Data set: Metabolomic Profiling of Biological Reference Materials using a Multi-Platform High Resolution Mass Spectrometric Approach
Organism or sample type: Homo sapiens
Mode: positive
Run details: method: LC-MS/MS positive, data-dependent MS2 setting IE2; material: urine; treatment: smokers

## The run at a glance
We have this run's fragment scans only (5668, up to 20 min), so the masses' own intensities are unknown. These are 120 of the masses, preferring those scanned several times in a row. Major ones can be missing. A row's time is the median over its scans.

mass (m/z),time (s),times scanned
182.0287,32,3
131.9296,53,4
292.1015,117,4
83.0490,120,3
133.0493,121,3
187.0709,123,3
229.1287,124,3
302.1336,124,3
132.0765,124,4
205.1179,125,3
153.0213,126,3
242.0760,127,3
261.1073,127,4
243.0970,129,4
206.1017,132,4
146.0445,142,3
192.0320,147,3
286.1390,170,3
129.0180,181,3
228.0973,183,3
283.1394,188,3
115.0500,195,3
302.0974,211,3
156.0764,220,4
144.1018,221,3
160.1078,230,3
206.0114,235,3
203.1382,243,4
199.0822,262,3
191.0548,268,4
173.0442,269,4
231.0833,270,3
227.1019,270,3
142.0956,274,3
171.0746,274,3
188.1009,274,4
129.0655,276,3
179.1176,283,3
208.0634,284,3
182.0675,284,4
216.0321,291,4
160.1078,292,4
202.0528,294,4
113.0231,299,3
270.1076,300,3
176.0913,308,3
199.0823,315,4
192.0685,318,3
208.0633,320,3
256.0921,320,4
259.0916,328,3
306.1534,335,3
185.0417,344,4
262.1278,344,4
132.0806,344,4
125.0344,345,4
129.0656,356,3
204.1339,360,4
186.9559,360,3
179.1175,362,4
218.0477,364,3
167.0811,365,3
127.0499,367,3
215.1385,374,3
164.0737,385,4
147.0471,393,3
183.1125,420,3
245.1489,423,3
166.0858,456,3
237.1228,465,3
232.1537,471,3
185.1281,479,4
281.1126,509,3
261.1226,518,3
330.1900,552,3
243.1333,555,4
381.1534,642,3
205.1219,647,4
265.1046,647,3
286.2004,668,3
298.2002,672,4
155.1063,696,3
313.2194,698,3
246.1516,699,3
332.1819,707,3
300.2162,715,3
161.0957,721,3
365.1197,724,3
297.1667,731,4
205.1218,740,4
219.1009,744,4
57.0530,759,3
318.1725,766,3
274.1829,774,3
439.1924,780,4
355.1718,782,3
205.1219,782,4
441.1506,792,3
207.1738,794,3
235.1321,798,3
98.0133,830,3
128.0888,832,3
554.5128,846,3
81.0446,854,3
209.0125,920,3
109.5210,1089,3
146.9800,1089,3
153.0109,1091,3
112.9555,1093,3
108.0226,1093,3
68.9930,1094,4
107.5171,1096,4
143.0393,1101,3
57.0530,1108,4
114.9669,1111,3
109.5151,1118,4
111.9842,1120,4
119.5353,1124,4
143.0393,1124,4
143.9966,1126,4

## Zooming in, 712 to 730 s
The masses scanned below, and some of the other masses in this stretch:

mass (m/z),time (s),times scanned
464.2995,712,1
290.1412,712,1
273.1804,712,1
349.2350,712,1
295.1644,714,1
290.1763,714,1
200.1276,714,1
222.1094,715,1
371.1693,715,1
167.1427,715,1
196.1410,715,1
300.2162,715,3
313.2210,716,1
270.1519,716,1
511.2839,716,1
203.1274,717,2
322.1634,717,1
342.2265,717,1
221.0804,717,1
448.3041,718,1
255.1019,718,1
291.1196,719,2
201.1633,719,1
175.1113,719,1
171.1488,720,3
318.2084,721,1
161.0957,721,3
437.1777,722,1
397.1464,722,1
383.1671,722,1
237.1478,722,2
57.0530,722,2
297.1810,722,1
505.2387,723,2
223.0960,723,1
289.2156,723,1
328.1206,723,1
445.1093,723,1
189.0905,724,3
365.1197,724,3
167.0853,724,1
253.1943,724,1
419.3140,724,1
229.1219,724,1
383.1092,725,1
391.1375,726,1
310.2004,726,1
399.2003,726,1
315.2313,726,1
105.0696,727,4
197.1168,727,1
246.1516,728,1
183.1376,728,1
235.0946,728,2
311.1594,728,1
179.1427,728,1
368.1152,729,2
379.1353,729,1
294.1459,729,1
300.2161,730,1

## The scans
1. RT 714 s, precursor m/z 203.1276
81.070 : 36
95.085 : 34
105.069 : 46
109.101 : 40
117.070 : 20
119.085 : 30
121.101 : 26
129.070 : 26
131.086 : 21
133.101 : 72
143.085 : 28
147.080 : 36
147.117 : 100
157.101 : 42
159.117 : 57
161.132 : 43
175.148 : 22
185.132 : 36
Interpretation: Likely formula C10H18O4 ([M+H]+, ion C10H19O4+).

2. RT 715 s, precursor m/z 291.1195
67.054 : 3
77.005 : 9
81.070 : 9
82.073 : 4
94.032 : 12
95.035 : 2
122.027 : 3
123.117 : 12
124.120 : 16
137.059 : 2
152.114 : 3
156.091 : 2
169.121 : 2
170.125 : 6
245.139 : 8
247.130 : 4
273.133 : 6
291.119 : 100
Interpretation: Best ion formula, uncertain: C14H20NaO5+.

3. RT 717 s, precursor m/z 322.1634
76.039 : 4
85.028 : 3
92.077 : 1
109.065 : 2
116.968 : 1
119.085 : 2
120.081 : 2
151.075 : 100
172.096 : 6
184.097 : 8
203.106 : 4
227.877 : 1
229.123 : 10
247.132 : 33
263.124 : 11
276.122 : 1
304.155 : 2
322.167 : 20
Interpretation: The ion is C17H24NO5+. (p = 1.00). Likely class: Carboxylic acids and derivatives.
Fragment ions: m/z 76.039 C2H6NO2+ | m/z 151.075 C9H11O2+ | m/z 172.096 C8H14NO3+ | m/z 184.097 C9H14NO3+ | m/z 229.123 C15H17O2+ (loss of C2H7NO3) | m/z 247.132 C15H19O3+ (loss of C2H5NO2) | m/z 322.167 precursor

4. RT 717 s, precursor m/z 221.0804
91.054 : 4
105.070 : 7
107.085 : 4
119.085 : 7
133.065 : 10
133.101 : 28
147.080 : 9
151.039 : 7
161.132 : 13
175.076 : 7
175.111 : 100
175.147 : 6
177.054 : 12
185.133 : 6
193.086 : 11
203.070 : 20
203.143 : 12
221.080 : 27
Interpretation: The ion is C12H13O4+.

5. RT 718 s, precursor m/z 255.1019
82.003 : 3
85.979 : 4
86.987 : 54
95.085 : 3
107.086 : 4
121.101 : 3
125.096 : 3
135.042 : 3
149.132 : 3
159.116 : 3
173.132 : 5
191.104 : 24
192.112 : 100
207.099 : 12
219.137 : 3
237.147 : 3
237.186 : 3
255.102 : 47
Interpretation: Losses from the precursor: CH4S to 207.099. Formula candidates: C11H20NaO3S+, score 0.09. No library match.

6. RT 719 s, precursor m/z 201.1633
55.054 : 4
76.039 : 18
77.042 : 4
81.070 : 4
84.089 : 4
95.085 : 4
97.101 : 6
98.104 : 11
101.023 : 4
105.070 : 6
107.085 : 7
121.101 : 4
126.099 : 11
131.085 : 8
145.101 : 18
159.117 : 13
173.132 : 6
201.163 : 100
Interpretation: The ion is C15H21+. (p = 1.00).
Fragment ions: m/z 55.054 C4H7+ | m/z 81.070 C6H9+ | m/z 95.085 C7H11+ | m/z 97.101 C7H13+ | m/z 105.070 C8H9+ (loss of C7H12) | m/z 107.085 C8H11+ (loss of C7H10) | m/z 121.101 C9H13+ (loss of C6H8) | m/z 131.085 C10H11+ (loss of C5H10) | m/z 145.101 C11H13+ (loss of C4H8) | m/z 159.117 C12H15+ (loss of C3H6) | m/z 173.132 C13H17+ (loss of C2H4) | m/z 201.163 precursor

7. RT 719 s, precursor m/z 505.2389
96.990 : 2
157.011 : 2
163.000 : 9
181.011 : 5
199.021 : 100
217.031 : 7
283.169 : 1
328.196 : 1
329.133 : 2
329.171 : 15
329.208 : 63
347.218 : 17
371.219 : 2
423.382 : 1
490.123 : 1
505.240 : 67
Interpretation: Likely formula C25H38O9 ([M+Na]+, ion C25H38NaO9+). (p = 0.94).
Fragment ions: m/z 163.000 C6H4NaO4+ | m/z 181.011 C6H6NaO5+ | m/z 199.021 C6H8NaO6+ | m/z 217.031 C6H10NaO7+ | m/z 329.171 C18H26NaO4+ | m/z 329.208 C19H30NaO3+ | m/z 347.218 C19H32NaO4+ | m/z 505.240 precursor
Chance of each structure for C25H38O9 [M+Na]+: 11-beta-hydroxyandrosterone-3-glucuronide, CC12CC(O)C3C(CCC4CC(OC5OC(C(=O)O)C(O)C(O)C5O)CCC43C)C1CCC2=O 16% | something else 84%

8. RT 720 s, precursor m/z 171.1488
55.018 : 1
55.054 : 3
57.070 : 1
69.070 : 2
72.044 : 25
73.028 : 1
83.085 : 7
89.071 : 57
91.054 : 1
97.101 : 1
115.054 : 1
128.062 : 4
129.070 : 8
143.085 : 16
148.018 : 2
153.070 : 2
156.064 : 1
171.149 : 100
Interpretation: Likely formula C9H18N2O ([M+H]+, ion C9H19N2O+). (p = 0.89).
Fragment ions: m/z 55.054 C4H7+ | m/z 72.044 C3H6NO+ (loss of C6H13N) | m/z 83.085 C6H11+ (loss of C3H8N2O) | m/z 89.071 C3H9N2O+ (loss of C6H10) | m/z 171.149 precursor
Chance of each structure for C9H18N2O [M+H]+: 3-Cyclohexyl-1,1-dimethylurea, CN(C)C(=O)NC1CCCCC1 36% | something else 64%

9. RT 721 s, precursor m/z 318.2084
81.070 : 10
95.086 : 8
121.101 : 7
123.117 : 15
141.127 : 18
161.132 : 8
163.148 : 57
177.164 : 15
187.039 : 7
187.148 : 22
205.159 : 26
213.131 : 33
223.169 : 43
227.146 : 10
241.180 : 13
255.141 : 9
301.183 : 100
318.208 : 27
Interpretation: The ion is C16H32NO3S+. (p = 0.94).
Fragment ions: m/z 81.070 C6H9+ | m/z 95.086 C7H11+ | m/z 121.101 C9H13+ | m/z 123.117 C9H15+ | m/z 141.127 C9H17O+ | m/z 161.132 C12H17+ | m/z 163.148 C12H19+ | m/z 177.164 C13H21+ | m/z 187.148 C14H19+ | m/z 205.159 C14H21O+ | m/z 213.131 C12H21OS+ | m/z 223.169 C14H23O2+ | m/z 227.146 C13H23OS+ (loss of C3H9NO2) | m/z 241.180 C14H25O3+ (loss of C2H7NS) | m/z 255.141 C14H23O2S+ | m/z 301.183 C16H29O3S+ (loss of NH3) | m/z 318.208 precursor

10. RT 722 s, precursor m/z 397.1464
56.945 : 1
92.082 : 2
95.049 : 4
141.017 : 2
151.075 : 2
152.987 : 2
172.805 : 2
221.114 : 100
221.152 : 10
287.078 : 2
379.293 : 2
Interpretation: Best ion formula, uncertain: C17H26NaO9+. (p = 0.74).
Fragment ions: m/z 95.049 C6H7O+ | m/z 221.114 C11H18NaO3+ | m/z 221.152 C12H22NaO2+

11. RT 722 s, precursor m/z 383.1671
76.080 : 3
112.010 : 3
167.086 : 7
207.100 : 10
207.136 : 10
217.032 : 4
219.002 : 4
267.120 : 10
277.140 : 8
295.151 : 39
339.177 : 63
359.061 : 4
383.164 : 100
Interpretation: Losses from the precursor: CO2 to 339.177, C6H8O6 to 207.136. Formula candidates: C17H28NaO8+, score 0.57. If right, neutral C17H28O8, [M+Na]+. Assuming C17H28NaO8+: fragment formulas: 339.177 C16H28NaO6+, 295.151 C14H24NaO5+, 277.140 C14H22NaO4+, 267.120 C12H20NaO5+, 217.032 C6H10NaO7+, 207.136 C11H20NaO2+, 207.100 C10H16NaO3+, 167.086 C13H11+. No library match.

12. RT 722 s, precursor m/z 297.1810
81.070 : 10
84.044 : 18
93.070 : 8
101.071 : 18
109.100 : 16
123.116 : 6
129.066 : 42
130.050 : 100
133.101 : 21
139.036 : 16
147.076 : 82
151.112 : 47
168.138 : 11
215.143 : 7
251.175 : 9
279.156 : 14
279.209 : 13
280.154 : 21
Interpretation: Likely formula C15H24N2O4 ([M+H]+, ion C15H25N2O4+). (p = 0.71).
Fragment ions: m/z 81.070 C6H9+ | m/z 84.044 C4H6NO+ | m/z 93.070 C7H9+ | m/z 101.071 C4H9N2O+ | m/z 109.100 C8H13+ | m/z 123.116 C9H15+ | m/z 129.066 C5H9N2O2+ | m/z 130.050 C5H8NO3+ | m/z 133.101 C10H13+ | m/z 147.076 C5H11N2O3+ | m/z 151.112 C10H15O+ | m/z 168.138 C10H18NO+ | m/z 251.175 C14H23N2O2+ (loss of CH2O2) | m/z 280.154 C15H22NO4+ (loss of NH3)

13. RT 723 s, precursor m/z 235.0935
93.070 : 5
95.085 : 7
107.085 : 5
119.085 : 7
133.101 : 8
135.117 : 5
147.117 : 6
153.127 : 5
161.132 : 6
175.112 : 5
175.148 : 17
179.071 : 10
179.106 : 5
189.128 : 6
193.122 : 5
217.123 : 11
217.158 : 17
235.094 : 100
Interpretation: The ion is C11H16NaO4+. Another ion of the same compound would help confirm this.

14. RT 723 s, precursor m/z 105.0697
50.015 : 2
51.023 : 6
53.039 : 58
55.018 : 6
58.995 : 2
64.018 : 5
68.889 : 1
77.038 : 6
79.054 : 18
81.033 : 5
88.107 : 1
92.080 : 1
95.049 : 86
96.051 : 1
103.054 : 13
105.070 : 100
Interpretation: The ion is C8H9+.

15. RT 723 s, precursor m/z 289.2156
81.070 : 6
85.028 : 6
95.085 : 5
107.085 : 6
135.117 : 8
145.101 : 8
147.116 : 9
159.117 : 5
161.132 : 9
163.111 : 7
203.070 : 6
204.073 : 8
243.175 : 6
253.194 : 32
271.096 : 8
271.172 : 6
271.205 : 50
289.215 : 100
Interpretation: [M+H]+ of C19H28O2; best candidate, uncertain: Dehydroepiandrosterone, CC12CCC3C(CC=C4CC(O)CCC43C)C1CCC2=O. (p = 0.54).
Fragment ions: m/z 81.070 C6H9+ | m/z 85.028 C4H5O2+ | m/z 95.085 C7H11+ | m/z 107.085 C8H11+ | m/z 135.117 C10H15+ | m/z 145.101 C11H13+ | m/z 147.116 C11H15+ | m/z 159.117 C12H15+ | m/z 161.132 C12H17+ | m/z 163.111 C11H15O+ | m/z 243.175 C17H23O+ (loss of C2H6O) | m/z 253.194 C19H25+ (loss of 2 H2O) | m/z 271.205 C19H27O+ (loss of H2O) | m/z 289.215 precursor
Chance of each structure for C19H28O2 [M+H]+: Dehydroepiandrosterone, CC12CCC3C(CC=C4CC(O)CCC43C)C1CCC2=O 54% | CC12CC3CCC4CC(=O)CCC4(C)C3CC1CCC2=O 6% | CC12CCC(O)CC1=CCC1C2CCC2(C)C1CC1OC12 4% | CC12CCC(=O)C1C1CCC3CCCCC3(C)C1CC2=O 3% | something else 33%

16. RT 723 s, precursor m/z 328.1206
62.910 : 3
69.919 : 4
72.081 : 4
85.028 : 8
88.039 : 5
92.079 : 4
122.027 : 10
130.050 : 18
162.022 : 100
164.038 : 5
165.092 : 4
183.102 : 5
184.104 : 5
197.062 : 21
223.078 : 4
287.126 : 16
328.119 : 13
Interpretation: Likely formula C15H21NO5S ([M+H]+, ion C15H22NO5S+). (p = 0.70).
Fragment ions: m/z 85.028 C4H5O2+ | m/z 88.039 C3H6NO2+ | m/z 122.027 C3H8NO2S+ | m/z 130.050 C5H8NO3+ | m/z 162.022 C5H8NO3S+ | m/z 164.038 C5H10NO3S+ | m/z 165.092 C10H13O2+ | m/z 183.102 C10H15O3+ | m/z 197.062 C10H13O2S+ | m/z 223.078 C12H15O2S+ | m/z 328.119 precursor

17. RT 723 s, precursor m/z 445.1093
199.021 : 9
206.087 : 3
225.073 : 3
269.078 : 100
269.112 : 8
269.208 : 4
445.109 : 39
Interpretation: Best ion formula, uncertain: C20H22NaO10+. (p = 0.89).
Fragment ions: m/z 199.021 C6H8NaO6+ | m/z 269.078 C14H14NaO4+ | m/z 445.109 precursor

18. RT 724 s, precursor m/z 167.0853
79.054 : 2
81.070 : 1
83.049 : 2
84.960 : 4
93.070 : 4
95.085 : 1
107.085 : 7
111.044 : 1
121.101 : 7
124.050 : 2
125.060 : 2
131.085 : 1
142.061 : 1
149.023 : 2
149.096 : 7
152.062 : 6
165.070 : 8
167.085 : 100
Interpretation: Best ion formula, uncertain: C13H11+.

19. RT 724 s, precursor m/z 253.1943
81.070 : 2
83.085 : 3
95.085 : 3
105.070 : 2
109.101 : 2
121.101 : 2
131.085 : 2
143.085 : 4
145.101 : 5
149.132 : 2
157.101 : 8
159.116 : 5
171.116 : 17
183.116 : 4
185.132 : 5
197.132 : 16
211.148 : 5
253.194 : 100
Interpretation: Elutes with scan 15, and the two masses fit one molecule, C19H28O2, as [M+H]+ there and [M+H-2H2O]+ here. The ion is then C19H25+.
Fragment ions: m/z 81.070 C6H9+ | m/z 83.085 C6H11+ | m/z 95.085 C7H11+ | m/z 105.070 C8H9+ | m/z 109.101 C8H13+ | m/z 121.101 C9H13+ | m/z 131.085 C10H11+ | m/z 143.085 C11H11+ | m/z 145.101 C11H13+ | m/z 149.132 C11H17+ | m/z 157.101 C12H13+ (loss of C7H12) | m/z 159.116 C12H15+ (loss of C7H10) | m/z 171.116 C13H15+ (loss of C6H10) | m/z 183.116 C14H15+ (loss of C5H10) | m/z 185.132 C14H17+ (loss of C5H8) | m/z 197.132 C15H17+ (loss of C4H8) | m/z 211.148 C16H19+ (loss of C3H6) | m/z 253.194 precursor

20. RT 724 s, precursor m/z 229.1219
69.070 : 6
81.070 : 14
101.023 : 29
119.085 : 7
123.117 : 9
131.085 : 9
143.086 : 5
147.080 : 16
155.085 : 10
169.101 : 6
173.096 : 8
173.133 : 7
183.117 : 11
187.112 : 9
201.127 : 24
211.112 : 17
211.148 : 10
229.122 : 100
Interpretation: The ion is C15H17O2+. (p = 1.00).
Fragment ions: m/z 69.070 C5H9+ | m/z 81.070 C6H9+ | m/z 119.085 C9H11+ | m/z 131.085 C10H11+ (loss of C5H6O2) | m/z 143.086 C11H11+ (loss of C4H6O2) | m/z 147.080 C10H11O+ (loss of C5H6O) | m/z 155.085 C12H11+ (loss of C3H6O2) | m/z 169.101 C13H13+ (loss of C2H4O2) | m/z 173.096 C12H13O+ (loss of C3H4O) | m/z 173.133 C13H17+ (loss of C2O2) | m/z 183.117 C14H15+ (loss of CH2O2) | m/z 187.112 C13H15O+ (loss of C2H2O) | m/z 201.127 C14H17O+ (loss of CO) | m/z 211.112 C15H15O+ (loss of H2O) | m/z 229.122 precursor

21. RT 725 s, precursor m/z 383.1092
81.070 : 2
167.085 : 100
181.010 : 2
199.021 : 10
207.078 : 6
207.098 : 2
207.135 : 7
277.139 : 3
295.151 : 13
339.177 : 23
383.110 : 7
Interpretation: Best ion formula, uncertain: C19H20NaO7+. (p = 0.51).
Fragment ions: m/z 167.085 C13H11+ | m/z 199.021 C6H8NaO6+ | m/z 207.078 C13H12NaO+ | m/z 383.110 precursor
Chance of each structure for C19H20O7 [M+Na]+: 6-benzhydryloxy-3,4,5-trihydroxyoxane-2-carboxylic acid, O=C(O)C1OC(OC(c2ccccc2)c2ccccc2)C(O)C(O)C1O 20% | something else 80%

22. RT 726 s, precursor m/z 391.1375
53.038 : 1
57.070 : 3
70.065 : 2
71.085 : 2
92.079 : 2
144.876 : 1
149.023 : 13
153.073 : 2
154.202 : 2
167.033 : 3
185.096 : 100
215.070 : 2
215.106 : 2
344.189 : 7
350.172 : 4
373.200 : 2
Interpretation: Best ion formula, uncertain: C20H23O8+. This spectrum alone may not be enough to confirm it. (p = 0.80).
Fragment ions: m/z 149.023 C8H5O3+ | m/z 185.096 C13H13O+

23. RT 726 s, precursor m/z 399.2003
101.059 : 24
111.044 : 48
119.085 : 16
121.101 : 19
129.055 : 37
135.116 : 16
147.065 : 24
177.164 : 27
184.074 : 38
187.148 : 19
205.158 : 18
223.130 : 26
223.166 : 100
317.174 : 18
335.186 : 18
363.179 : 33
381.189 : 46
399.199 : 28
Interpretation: Losses from the precursor: H2O to 381.189, 2 H2O to 363.179. Fragments with one fitting formula: 147.065 C6H11O4+, 135.116 C10H15+, 129.055 C6H9O3+, 121.101 C9H13+, 119.085 C9H11+, 111.044 C6H7O2+, 101.059 C5H9O2+. No formula scored well. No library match.

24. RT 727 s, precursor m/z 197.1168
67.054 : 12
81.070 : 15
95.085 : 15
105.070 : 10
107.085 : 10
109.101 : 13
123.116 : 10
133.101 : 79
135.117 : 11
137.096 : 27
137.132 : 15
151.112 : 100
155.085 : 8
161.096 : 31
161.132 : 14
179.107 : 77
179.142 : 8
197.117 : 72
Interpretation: Likely formula C11H16O3 ([M+H]+, ion C11H17O3+). (p = 0.74).
Fragment ions: m/z 67.054 C5H7+ | m/z 81.070 C6H9+ | m/z 95.085 C7H11+ | m/z 105.070 C8H9+ (loss of C3H8O3) | m/z 107.085 C8H11+ (loss of C3H6O3) | m/z 109.101 C8H13+ (loss of C3H4O3) | m/z 123.116 C9H15+ (loss of C2H2O3) | m/z 133.101 C10H13+ (loss of CH2O2 + H2O) | m/z 135.117 C10H15+ (loss of CH2O3) | m/z 137.096 C9H13O+ (loss of C2H4O2) | m/z 151.112 C10H15O+ (loss of CH2O2) | m/z 161.096 C11H13O+ (loss of 2 H2O) | m/z 179.107 C11H15O2+ (loss of H2O) | m/z 197.117 precursor

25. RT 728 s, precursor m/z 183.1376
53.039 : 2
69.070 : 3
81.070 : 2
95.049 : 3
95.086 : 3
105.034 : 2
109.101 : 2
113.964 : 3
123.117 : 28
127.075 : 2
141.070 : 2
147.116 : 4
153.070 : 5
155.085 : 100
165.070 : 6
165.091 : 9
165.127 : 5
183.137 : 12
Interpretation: Best ion formula, uncertain: C11H19O2+.

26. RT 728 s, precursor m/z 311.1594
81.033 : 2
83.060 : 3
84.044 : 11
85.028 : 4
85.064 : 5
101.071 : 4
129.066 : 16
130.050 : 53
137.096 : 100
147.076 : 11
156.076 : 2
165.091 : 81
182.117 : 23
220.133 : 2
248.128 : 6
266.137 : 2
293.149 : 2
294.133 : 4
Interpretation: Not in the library, but it fragments like a known compound (CC=CC=CC(=O)NC(CCC(N)=O)C(=O)O) offset by +70.0419 = +C4H6O. Ion C15H23N2O5+, neutral C15H22N2O5. The scaffold is a hypothesis.
Fragment ions: m/z 83.060 C4H7N2+ | m/z 84.044 C4H6NO+ | m/z 85.028 C4H5O2+ | m/z 101.071 C4H9N2O+ | m/z 129.066 C5H9N2O2+ | m/z 130.050 C5H8NO3+ | m/z 137.096 C9H13O+ | m/z 147.076 C5H11N2O3+ | m/z 165.091 C10H13O2+ | m/z 182.117 C10H16NO2+ | m/z 294.133 C15H20NO5+ (loss of NH3)

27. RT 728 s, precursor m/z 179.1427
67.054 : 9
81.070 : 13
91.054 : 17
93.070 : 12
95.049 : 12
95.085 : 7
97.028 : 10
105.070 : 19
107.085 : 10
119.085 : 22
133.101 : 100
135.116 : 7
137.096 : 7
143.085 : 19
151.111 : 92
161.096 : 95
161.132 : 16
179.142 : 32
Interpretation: The ion is C12H19O+. (p = 1.00).
Fragment ions: m/z 67.054 C5H7+ | m/z 81.070 C6H9+ (loss of C6H10O) | m/z 91.054 C7H7+ (loss of C5H12O) | m/z 93.070 C7H9+ (loss of C5H10O) | m/z 95.049 C6H7O+ (loss of C6H12) | m/z 95.085 C7H11+ (loss of C5H8O) | m/z 105.070 C8H9+ (loss of C4H10O) | m/z 107.085 C8H11+ (loss of C4H8O) | m/z 119.085 C9H11+ (loss of C3H8O) | m/z 133.101 C10H13+ (loss of C2H6O) | m/z 135.116 C10H15+ (loss of C2H4O) | m/z 137.096 C9H13O+ (loss of C3H6) | m/z 151.111 C10H15O+ (loss of C2H4) | m/z 161.132 C12H17+ (loss of H2O) | m/z 179.142 precursor

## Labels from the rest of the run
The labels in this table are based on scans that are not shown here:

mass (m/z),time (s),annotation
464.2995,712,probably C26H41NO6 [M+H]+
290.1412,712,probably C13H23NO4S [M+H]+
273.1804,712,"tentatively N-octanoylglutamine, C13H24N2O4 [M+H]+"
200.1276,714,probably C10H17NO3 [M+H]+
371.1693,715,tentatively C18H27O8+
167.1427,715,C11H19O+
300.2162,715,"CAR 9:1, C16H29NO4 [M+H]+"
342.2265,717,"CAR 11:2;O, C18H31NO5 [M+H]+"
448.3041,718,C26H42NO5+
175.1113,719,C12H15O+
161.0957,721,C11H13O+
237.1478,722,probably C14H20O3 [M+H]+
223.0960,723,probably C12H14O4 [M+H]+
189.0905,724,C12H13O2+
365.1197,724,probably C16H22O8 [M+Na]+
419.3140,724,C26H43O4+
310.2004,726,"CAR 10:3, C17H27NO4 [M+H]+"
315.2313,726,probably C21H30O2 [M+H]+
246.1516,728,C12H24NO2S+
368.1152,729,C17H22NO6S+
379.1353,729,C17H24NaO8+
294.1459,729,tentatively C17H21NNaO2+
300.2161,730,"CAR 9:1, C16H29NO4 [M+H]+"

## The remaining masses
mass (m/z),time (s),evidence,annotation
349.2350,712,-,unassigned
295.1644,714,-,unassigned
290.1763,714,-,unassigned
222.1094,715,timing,probably [M+Na]+ of the molecule that gives 200.1276 (C10H17NO3)
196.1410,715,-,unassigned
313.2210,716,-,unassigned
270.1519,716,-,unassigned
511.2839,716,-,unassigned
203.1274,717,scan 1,probably C10H18O4 [M+H]+
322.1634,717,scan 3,C17H24NO5+
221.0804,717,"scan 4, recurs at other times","probably C12H13O4+ (perhaps background, or a peak's tail)"
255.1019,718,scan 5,unassigned
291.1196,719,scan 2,tentatively C14H20NaO5+
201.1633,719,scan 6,C15H21+
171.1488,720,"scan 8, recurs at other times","probably C9H18N2O [M+H]+ (perhaps background, or a peak's tail)"
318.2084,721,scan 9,C16H32NO3S+
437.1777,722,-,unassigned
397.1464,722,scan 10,tentatively C17H26NaO9+
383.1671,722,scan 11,unassigned
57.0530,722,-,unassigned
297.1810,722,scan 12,probably C15H24N2O4 [M+H]+
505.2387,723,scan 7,probably C25H38O9 [M+Na]+
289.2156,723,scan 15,"tentatively Dehydroepiandrosterone, C19H28O2 [M+H]+"
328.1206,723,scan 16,probably C15H21NO5S [M+H]+
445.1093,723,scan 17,tentatively C20H22NaO10+
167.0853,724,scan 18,tentatively C13H11+
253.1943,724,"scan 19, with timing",probably [M+H-2H2O]+ of the molecule that gives 289.2156 (tentatively Dehydroepiandrosterone)
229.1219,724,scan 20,C15H17O2+
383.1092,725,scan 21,tentatively C19H20NaO7+
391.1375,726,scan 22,tentatively C20H23O8+
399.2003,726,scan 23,unassigned
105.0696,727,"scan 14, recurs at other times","probably C8H9+ (perhaps background, or a peak's tail)"
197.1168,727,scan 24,probably C11H16O3 [M+H]+
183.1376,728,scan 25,tentatively C11H19O2+
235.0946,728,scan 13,probably C11H16NaO4+
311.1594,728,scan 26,C15H23N2O5+
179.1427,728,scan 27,C12H19O+

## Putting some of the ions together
- At 714 s, 2 masses probably come from one molecule, C10H17NO3: 200.1276 [M+H]+ and 222.1094 [M+Na]+.
- At 723 s, 2 masses probably come from one molecule, tentatively Dehydroepiandrosterone (C19H28O2): 289.2156 [M+H]+ and 253.1943 [M+H-2H2O]+.